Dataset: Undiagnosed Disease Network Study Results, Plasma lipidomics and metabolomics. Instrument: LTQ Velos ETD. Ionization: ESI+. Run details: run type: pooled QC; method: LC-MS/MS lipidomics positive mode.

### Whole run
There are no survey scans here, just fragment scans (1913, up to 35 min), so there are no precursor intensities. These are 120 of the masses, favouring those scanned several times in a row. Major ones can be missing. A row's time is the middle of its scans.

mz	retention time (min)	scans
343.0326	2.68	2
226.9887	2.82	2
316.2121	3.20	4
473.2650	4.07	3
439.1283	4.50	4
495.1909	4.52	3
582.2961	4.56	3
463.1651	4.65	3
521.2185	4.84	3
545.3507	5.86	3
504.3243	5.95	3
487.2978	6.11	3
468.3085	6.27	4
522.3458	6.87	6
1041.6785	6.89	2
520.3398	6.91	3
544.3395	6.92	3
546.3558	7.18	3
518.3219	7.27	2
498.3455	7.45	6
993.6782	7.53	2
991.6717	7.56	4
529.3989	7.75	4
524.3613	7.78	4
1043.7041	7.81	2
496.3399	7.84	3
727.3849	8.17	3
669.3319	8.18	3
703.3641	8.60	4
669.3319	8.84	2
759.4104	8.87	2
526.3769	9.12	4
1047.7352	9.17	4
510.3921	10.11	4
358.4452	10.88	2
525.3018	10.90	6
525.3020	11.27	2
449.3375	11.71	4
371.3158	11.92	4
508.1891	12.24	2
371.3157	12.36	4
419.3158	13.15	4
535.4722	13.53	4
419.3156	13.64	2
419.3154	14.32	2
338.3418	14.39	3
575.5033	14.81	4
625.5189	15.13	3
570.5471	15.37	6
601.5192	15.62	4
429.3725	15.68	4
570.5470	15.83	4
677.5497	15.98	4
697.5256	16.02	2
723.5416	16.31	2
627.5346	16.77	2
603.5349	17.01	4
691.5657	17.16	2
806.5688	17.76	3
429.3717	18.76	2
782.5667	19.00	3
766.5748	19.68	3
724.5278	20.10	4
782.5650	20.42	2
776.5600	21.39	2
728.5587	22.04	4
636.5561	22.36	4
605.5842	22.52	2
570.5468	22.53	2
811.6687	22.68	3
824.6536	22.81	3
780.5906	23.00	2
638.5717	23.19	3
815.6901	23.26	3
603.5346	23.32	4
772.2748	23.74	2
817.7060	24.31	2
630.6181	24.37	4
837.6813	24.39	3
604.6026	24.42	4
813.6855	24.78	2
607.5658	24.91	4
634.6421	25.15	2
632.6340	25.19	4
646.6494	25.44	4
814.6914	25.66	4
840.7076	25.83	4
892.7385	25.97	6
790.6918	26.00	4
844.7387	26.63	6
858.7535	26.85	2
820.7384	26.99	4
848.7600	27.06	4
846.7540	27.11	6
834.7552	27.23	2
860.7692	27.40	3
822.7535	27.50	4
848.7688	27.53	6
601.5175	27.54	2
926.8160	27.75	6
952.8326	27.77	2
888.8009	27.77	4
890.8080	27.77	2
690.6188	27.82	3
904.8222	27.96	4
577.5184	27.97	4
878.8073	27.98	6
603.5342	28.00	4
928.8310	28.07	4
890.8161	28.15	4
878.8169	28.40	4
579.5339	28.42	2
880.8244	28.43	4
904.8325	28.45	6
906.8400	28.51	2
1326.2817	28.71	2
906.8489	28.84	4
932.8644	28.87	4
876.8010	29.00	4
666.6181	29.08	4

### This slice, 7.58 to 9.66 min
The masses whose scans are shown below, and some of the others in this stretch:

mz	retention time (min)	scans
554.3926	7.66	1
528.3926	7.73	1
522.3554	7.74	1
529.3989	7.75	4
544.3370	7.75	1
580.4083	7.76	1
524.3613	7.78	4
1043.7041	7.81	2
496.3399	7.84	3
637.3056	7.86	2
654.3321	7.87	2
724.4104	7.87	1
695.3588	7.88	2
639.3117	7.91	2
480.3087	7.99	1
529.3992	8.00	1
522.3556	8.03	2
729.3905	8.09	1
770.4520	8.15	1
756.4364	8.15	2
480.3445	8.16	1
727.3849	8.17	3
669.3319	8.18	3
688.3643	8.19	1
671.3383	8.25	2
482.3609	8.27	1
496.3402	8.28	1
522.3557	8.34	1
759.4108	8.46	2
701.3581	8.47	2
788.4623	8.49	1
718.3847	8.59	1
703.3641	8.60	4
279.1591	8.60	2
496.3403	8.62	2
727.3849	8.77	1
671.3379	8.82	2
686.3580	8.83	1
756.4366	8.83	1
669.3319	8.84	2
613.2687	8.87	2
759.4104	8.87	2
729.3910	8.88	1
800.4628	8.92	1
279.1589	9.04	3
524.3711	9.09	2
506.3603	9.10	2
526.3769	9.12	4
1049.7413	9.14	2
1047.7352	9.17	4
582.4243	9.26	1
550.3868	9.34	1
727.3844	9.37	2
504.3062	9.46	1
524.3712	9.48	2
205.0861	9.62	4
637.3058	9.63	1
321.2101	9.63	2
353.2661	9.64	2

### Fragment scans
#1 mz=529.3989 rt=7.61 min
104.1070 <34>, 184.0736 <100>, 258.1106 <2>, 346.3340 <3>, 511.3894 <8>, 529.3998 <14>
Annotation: Formula candidates: C32H53N2O4+, score 0.73. The first would be C32H52N2O4 as [M+H]+. If C32H53N2O4+: fragments: 511.3894 C32H51N2O3+, 104.1070 C5H14NO+.

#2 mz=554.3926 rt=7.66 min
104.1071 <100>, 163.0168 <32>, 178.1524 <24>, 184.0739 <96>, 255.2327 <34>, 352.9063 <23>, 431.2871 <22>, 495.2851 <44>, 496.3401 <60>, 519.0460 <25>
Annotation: Ion formula probably C26H57N3O7P+. A better scan would help confirm this. (p = 0.70).
Annotated peaks: 496.3401 = C24H51NO7P+ loss of C2H6N2 | 431.2871 = C18H44N2O7P+ | 255.2327 = C16H31O2+ | 184.0739 = C5H15NO4P+ | 104.1071 = C5H14NO+

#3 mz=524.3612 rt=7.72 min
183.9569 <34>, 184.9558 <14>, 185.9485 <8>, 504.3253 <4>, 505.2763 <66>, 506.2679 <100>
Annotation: Ion formula probably C26H53NO7P+. The selected precursor is its M+2 isotope peak.

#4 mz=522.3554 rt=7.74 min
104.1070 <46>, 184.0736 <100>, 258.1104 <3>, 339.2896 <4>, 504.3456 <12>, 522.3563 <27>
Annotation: Level 3: LPC 18:1 | C26H52NO7P | [M+H]+.
Annotated peaks: 522.3563 = precursor | 504.3456 = C26H51NO6P+ loss of H2O | 184.0736 = C5H15NO4P+ | 104.1070 = C5H14NO+

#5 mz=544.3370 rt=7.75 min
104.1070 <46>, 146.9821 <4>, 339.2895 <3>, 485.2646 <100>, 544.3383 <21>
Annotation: Appears at about the same time as scan 4, and together they fit one molecule, C26H52NO7P, as [M+H]+ there and [M+Na]+ here. That would make the ion C26H52NNaO7P+.
Annotated peaks: 544.3383 = precursor | 485.2646 = C23H43NaO7P+ loss of C3H9N | 146.9821 = C2H5NaO4P+ | 104.1070 = C5H14NO+

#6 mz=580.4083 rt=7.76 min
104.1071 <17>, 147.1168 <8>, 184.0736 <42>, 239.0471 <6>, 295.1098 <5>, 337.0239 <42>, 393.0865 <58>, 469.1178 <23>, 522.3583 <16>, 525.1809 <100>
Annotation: Ion formula probably C28H59N3O7P+. A better scan would help confirm this. Some main peaks are unassigned, so the spectrum may be mixed.

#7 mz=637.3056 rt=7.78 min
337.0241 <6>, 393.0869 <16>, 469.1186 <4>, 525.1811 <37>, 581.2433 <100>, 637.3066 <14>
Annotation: Ion formula probably C33H51O8P2+. Another ion of the same compound would help confirm this. (p = 0.70).
Annotated peaks: 637.3066 = precursor | 581.2433 = C29H43O8P2+ loss of C4H8 | 525.1811 = C25H35O8P2+ | 469.1186 = C21H27O8P2+ | 393.0869 = C15H23O8P2+ | 337.0241 = C11H15O8P2+

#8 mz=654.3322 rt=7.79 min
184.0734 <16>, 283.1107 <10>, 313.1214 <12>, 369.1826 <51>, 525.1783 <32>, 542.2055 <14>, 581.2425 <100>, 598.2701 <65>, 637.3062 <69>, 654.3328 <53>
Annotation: Ion formula probably C33H54NO8P2+. A better scan would help confirm this. (p = 0.76).
Annotated peaks: 654.3328 = precursor | 637.3062 = C33H51O8P2+ loss of NH3 | 598.2701 = C29H46NO8P2+ loss of C4H8 | 581.2425 = C29H43O8P2+ loss of C4H11N | 542.2055 = C25H38NO8P2+ | 369.1826 = C19H30O5P+ | 313.1214 = C22H17O2+ | 184.0734 = C5H15NO4P+

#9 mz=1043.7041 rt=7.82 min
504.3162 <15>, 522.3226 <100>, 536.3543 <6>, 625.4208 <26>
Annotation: Appears at about the same time as scan 4, and the two masses fit one molecule, C26H52NO7P, as [M+H]+ there and [2M+H]+ here. The ion is then C52H105N2O14P2+.

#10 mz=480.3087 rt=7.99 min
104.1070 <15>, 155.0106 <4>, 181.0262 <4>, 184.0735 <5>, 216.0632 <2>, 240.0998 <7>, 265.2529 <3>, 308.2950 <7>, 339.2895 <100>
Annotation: lysophosphatidylethanolamine; LPE 18:1; C23H46NO7P; [M+H]+.
Annotated peaks: 339.2895 = C21H39O3+ | 308.2950 = C20H38NO+ | 240.0998 = C8H19NO5P+ | 155.0106 = C3H8O5P+

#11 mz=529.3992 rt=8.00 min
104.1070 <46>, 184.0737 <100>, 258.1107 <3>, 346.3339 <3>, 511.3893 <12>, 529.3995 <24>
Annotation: Precursor ion composition C32H53N2O4+; no structure assigned.
Annotated peaks: 529.3995 = precursor | 511.3893 = C32H51N2O3+ loss of H2O | 104.1070 = C5H14NO+

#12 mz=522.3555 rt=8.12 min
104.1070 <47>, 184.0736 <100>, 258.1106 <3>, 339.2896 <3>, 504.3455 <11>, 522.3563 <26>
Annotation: Lipid: LPC 18:1 (C26H52NO7P, [M+H]+).
Annotated peaks: 522.3563 = precursor | 504.3455 = C26H51NO6P+ loss of H2O | 184.0736 = C5H15NO4P+ | 104.1070 = C5H14NO+

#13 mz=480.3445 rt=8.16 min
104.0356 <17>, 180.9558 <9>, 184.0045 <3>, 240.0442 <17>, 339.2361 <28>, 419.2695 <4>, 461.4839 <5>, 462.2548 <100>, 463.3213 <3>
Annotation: The ion is C24H51NO6P+. A better scan would help confirm this. Some main peaks are unassigned, so the spectrum may be mixed.

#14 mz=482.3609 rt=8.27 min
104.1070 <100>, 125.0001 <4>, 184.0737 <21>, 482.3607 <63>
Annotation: Probably LPC O-16:0, C24H52NO6P, as [M+H]+. (p = 0.84).
Annotated peaks: 482.3607 = precursor | 184.0737 = C5H15NO4P+ | 104.1070 = C5H14NO+

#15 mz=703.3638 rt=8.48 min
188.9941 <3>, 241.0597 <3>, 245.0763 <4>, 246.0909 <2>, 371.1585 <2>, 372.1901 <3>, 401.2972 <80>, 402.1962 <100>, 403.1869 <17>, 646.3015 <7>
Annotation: Ion formula probably C35H59O10P2+. The selected precursor is its M+2 isotope peak. (p = 0.62)

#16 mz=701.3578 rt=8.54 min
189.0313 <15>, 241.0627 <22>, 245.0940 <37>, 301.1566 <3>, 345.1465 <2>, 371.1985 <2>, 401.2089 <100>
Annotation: Ion formula probably C35H59O10P2+. (p = 0.75).
Annotated peaks: 401.2089 = C20H34O6P+ | 245.0940 = C11H18O4P+ | 241.0627 = C11H14O4P+ | 189.0313 = C7H10O4P+

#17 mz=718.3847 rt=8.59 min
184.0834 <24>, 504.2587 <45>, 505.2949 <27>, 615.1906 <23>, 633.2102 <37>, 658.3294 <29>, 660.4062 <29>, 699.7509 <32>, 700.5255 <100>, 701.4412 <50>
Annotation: Ion formula probably C35H62NO10P2+. Another ion of the same compound would help confirm this.

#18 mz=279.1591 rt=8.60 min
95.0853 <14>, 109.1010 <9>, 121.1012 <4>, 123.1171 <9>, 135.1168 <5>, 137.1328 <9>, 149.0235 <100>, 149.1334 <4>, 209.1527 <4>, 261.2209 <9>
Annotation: Likely formula C16H22O4 ([M+H]+, ion C16H23O4+). (p = 0.94). Class: Benzene and substituted derivatives.
Annotated peaks: 149.1334 = C11H17+ | 149.0235 = C8H5O3+ | 137.1328 = C10H17+ | 135.1168 = C10H15+ | 123.1171 = C9H15+ | 121.1012 = C9H13+ | 109.1010 = C8H13+ | 95.0853 = C7H11+

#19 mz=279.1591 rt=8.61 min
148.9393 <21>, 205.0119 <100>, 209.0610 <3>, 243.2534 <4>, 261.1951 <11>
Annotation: The ion is C16H23O4+. A better scan would help confirm this. Some main peaks are unassigned, so the spectrum may be mixed.

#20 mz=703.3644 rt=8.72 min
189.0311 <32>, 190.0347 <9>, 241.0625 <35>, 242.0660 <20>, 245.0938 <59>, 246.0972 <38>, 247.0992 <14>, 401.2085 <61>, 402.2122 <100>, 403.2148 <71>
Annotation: Ion formula probably C35H59O10P2+. The selected precursor is its M+2 isotope peak.

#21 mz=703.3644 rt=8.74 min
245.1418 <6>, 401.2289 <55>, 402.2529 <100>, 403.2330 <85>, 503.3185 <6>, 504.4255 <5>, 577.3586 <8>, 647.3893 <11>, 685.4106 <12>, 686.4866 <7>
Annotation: Ion formula probably C35H59O10P2+. The selected precursor is its M+2 isotope peak.

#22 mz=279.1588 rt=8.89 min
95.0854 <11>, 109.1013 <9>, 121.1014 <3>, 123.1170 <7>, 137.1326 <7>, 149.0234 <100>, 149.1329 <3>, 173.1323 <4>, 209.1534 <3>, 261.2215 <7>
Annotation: Likely formula C16H22O4 ([M+H]+, ion C16H23O4+). (p = 0.94).
Annotated peaks: 149.0234 = C8H5O3+ | 137.1326 = C10H17+ | 123.1170 = C9H15+ | 109.1013 = C8H13+ | 95.0854 = C7H11+

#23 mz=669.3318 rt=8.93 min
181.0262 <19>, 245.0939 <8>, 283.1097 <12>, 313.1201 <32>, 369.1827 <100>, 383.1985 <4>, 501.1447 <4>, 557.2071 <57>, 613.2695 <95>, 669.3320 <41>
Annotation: Formula candidates: C34H55O9P2+, score 0.21. Losses from the precursor: C4H8 to 613.2695.

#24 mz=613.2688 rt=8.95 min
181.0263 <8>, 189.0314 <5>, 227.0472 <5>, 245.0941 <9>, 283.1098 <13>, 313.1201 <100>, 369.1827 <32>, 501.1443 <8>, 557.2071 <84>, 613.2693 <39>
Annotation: Formula candidates: C30H47O9P2+, score 0.38. Losses from the precursor: C4H8 to 557.2071.

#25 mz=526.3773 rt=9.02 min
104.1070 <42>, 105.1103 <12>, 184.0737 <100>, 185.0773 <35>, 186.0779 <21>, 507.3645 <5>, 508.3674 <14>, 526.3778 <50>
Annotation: The ion is C26H55NO7P+. The selected precursor is its M+2 isotope peak. (p = 0.96)

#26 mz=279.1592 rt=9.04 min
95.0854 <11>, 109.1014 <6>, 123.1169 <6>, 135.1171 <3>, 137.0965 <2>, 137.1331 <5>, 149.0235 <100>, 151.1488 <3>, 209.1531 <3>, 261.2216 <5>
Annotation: Likely formula C16H22O4 ([M+H]+, ion C16H23O4+). (p = 0.96).
Annotated peaks: 149.0235 = C8H5O3+ | 137.1331 = C10H17+ | 123.1169 = C9H15+ | 109.1014 = C8H13+ | 95.0854 = C7H11+

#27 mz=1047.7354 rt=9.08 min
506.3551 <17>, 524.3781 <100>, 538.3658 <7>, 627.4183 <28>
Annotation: The ion is C52H109N2O14P2+. Another ion of the same compound would help confirm this. Some main peaks are unassigned, so the spectrum may be mixed.

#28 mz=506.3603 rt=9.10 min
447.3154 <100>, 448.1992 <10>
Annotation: The ion is C26H53NO6P+. A better scan would help confirm this.

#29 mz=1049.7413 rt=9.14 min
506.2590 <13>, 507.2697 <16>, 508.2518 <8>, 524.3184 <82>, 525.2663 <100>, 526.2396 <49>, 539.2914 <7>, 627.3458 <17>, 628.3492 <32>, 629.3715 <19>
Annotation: Ion formula probably C52H109N2O14P2+. The selected precursor is its M+2 isotope peak.

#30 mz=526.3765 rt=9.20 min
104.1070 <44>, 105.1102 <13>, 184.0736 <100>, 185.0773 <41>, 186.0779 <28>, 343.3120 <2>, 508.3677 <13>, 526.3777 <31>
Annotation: Ion formula probably C26H55NO7P+. The selected precursor is its M+2 isotope peak. (p = 0.79)

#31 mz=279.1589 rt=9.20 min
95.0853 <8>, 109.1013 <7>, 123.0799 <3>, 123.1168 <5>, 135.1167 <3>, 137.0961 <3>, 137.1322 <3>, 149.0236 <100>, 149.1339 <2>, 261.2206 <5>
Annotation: [M+H]+ of C16H22O4; a weak lead is Dibutyl phthalate, CCCCOC(=O)c1ccccc1C(=O)OCCCC or something close to it. (p = 0.50).
Annotated peaks: 149.0236 = C8H5O3+ | 123.1168 = C9H15+ | 109.1013 = C8H13+ | 95.0853 = C7H11+

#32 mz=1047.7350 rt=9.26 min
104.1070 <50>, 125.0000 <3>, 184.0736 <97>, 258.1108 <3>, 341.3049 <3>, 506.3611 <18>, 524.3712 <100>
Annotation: The ion is C52H109N2O14P2+. (p = 0.99).
Annotated peaks: 506.3611 = C26H53NO6P+ | 184.0736 = C5H15NO4P+ | 104.1070 = C5H14NO+

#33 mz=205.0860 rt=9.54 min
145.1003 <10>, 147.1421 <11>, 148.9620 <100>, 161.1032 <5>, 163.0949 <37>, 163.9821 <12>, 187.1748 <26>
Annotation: Ion formula probably C12H13O3+. A better scan would help confirm this. Some main peaks are unassigned, so the spectrum may be mixed.

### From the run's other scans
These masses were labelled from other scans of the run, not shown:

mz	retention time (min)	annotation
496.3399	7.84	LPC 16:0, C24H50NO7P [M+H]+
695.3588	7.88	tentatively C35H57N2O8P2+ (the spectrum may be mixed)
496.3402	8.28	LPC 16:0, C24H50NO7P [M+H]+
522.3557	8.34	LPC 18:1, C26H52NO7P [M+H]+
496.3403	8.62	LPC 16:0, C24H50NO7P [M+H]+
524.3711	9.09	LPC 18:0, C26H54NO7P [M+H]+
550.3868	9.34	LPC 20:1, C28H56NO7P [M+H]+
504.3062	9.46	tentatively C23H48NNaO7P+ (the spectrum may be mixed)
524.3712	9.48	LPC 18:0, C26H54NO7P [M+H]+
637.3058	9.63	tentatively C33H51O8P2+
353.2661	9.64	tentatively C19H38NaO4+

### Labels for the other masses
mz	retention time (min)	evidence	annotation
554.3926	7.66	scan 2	tentatively C26H57N3O7P+
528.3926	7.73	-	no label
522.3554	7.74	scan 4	LPC 18:1, C26H52NO7P [M+H]+
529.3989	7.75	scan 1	no label
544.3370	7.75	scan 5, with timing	probably [M+Na]+ of the molecule that gives 522.3554 (LPC 18:1)
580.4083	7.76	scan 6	tentatively C28H59N3O7P+ (the spectrum may be mixed)
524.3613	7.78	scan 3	perhaps an isotope peak of C26H53NO7P+
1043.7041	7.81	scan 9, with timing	probably [2M+H]+ of the molecule that gives 522.3554 (LPC 18:1)
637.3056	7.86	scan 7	tentatively C33H51O8P2+
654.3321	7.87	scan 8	tentatively C33H54NO8P2+
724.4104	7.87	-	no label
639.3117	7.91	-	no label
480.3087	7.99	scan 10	LPE 18:1, C23H46NO7P [M+H]+
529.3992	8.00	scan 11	C32H53N2O4+
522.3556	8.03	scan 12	LPC 18:1, C26H52NO7P [M+H]+
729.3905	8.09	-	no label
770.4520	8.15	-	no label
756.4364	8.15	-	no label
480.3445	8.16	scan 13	probably C24H51NO6P+ (the spectrum may be mixed)
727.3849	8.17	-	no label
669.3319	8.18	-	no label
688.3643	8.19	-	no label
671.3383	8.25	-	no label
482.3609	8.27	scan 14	likely LPC O-16:0, C24H52NO6P [M+H]+
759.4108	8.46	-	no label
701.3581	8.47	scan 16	tentatively C35H59O10P2+
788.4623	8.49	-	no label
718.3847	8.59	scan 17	tentatively C35H62NO10P2+
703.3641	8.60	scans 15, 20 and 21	perhaps an isotope peak of C35H59O10P2+
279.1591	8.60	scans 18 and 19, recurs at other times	probably C16H22O4 [M+H]+ (perhaps background, or a peak's tail)
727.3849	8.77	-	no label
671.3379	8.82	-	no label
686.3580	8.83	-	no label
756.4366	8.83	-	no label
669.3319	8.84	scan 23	no label
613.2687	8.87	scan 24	no label
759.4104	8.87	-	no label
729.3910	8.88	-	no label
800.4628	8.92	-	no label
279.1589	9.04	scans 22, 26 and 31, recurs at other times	tentatively Dibutyl phthalate or an isomer, C16H22O4 [M+H]+, usually a lab contaminant (perhaps background, or a peak's tail)
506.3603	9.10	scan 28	probably C26H53NO6P+
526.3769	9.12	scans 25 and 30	perhaps an isotope peak of C26H55NO7P+
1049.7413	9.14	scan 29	perhaps an isotope peak of C52H109N2O14P2+
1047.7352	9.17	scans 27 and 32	probably C52H109N2O14P2+ (the spectrum may be mixed)
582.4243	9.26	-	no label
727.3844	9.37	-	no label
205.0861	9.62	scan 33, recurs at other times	tentatively C12H13O3+ (the spectrum may be mixed) (perhaps background, or a peak's tail)
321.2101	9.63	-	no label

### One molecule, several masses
- At 7.74 min, 3 masses probably come from one molecule, LPC 18:1 (C26H52NO7P): 522.3554 [M+H]+, 544.3370 [M+Na]+ and 1043.7041 [2M+H]+.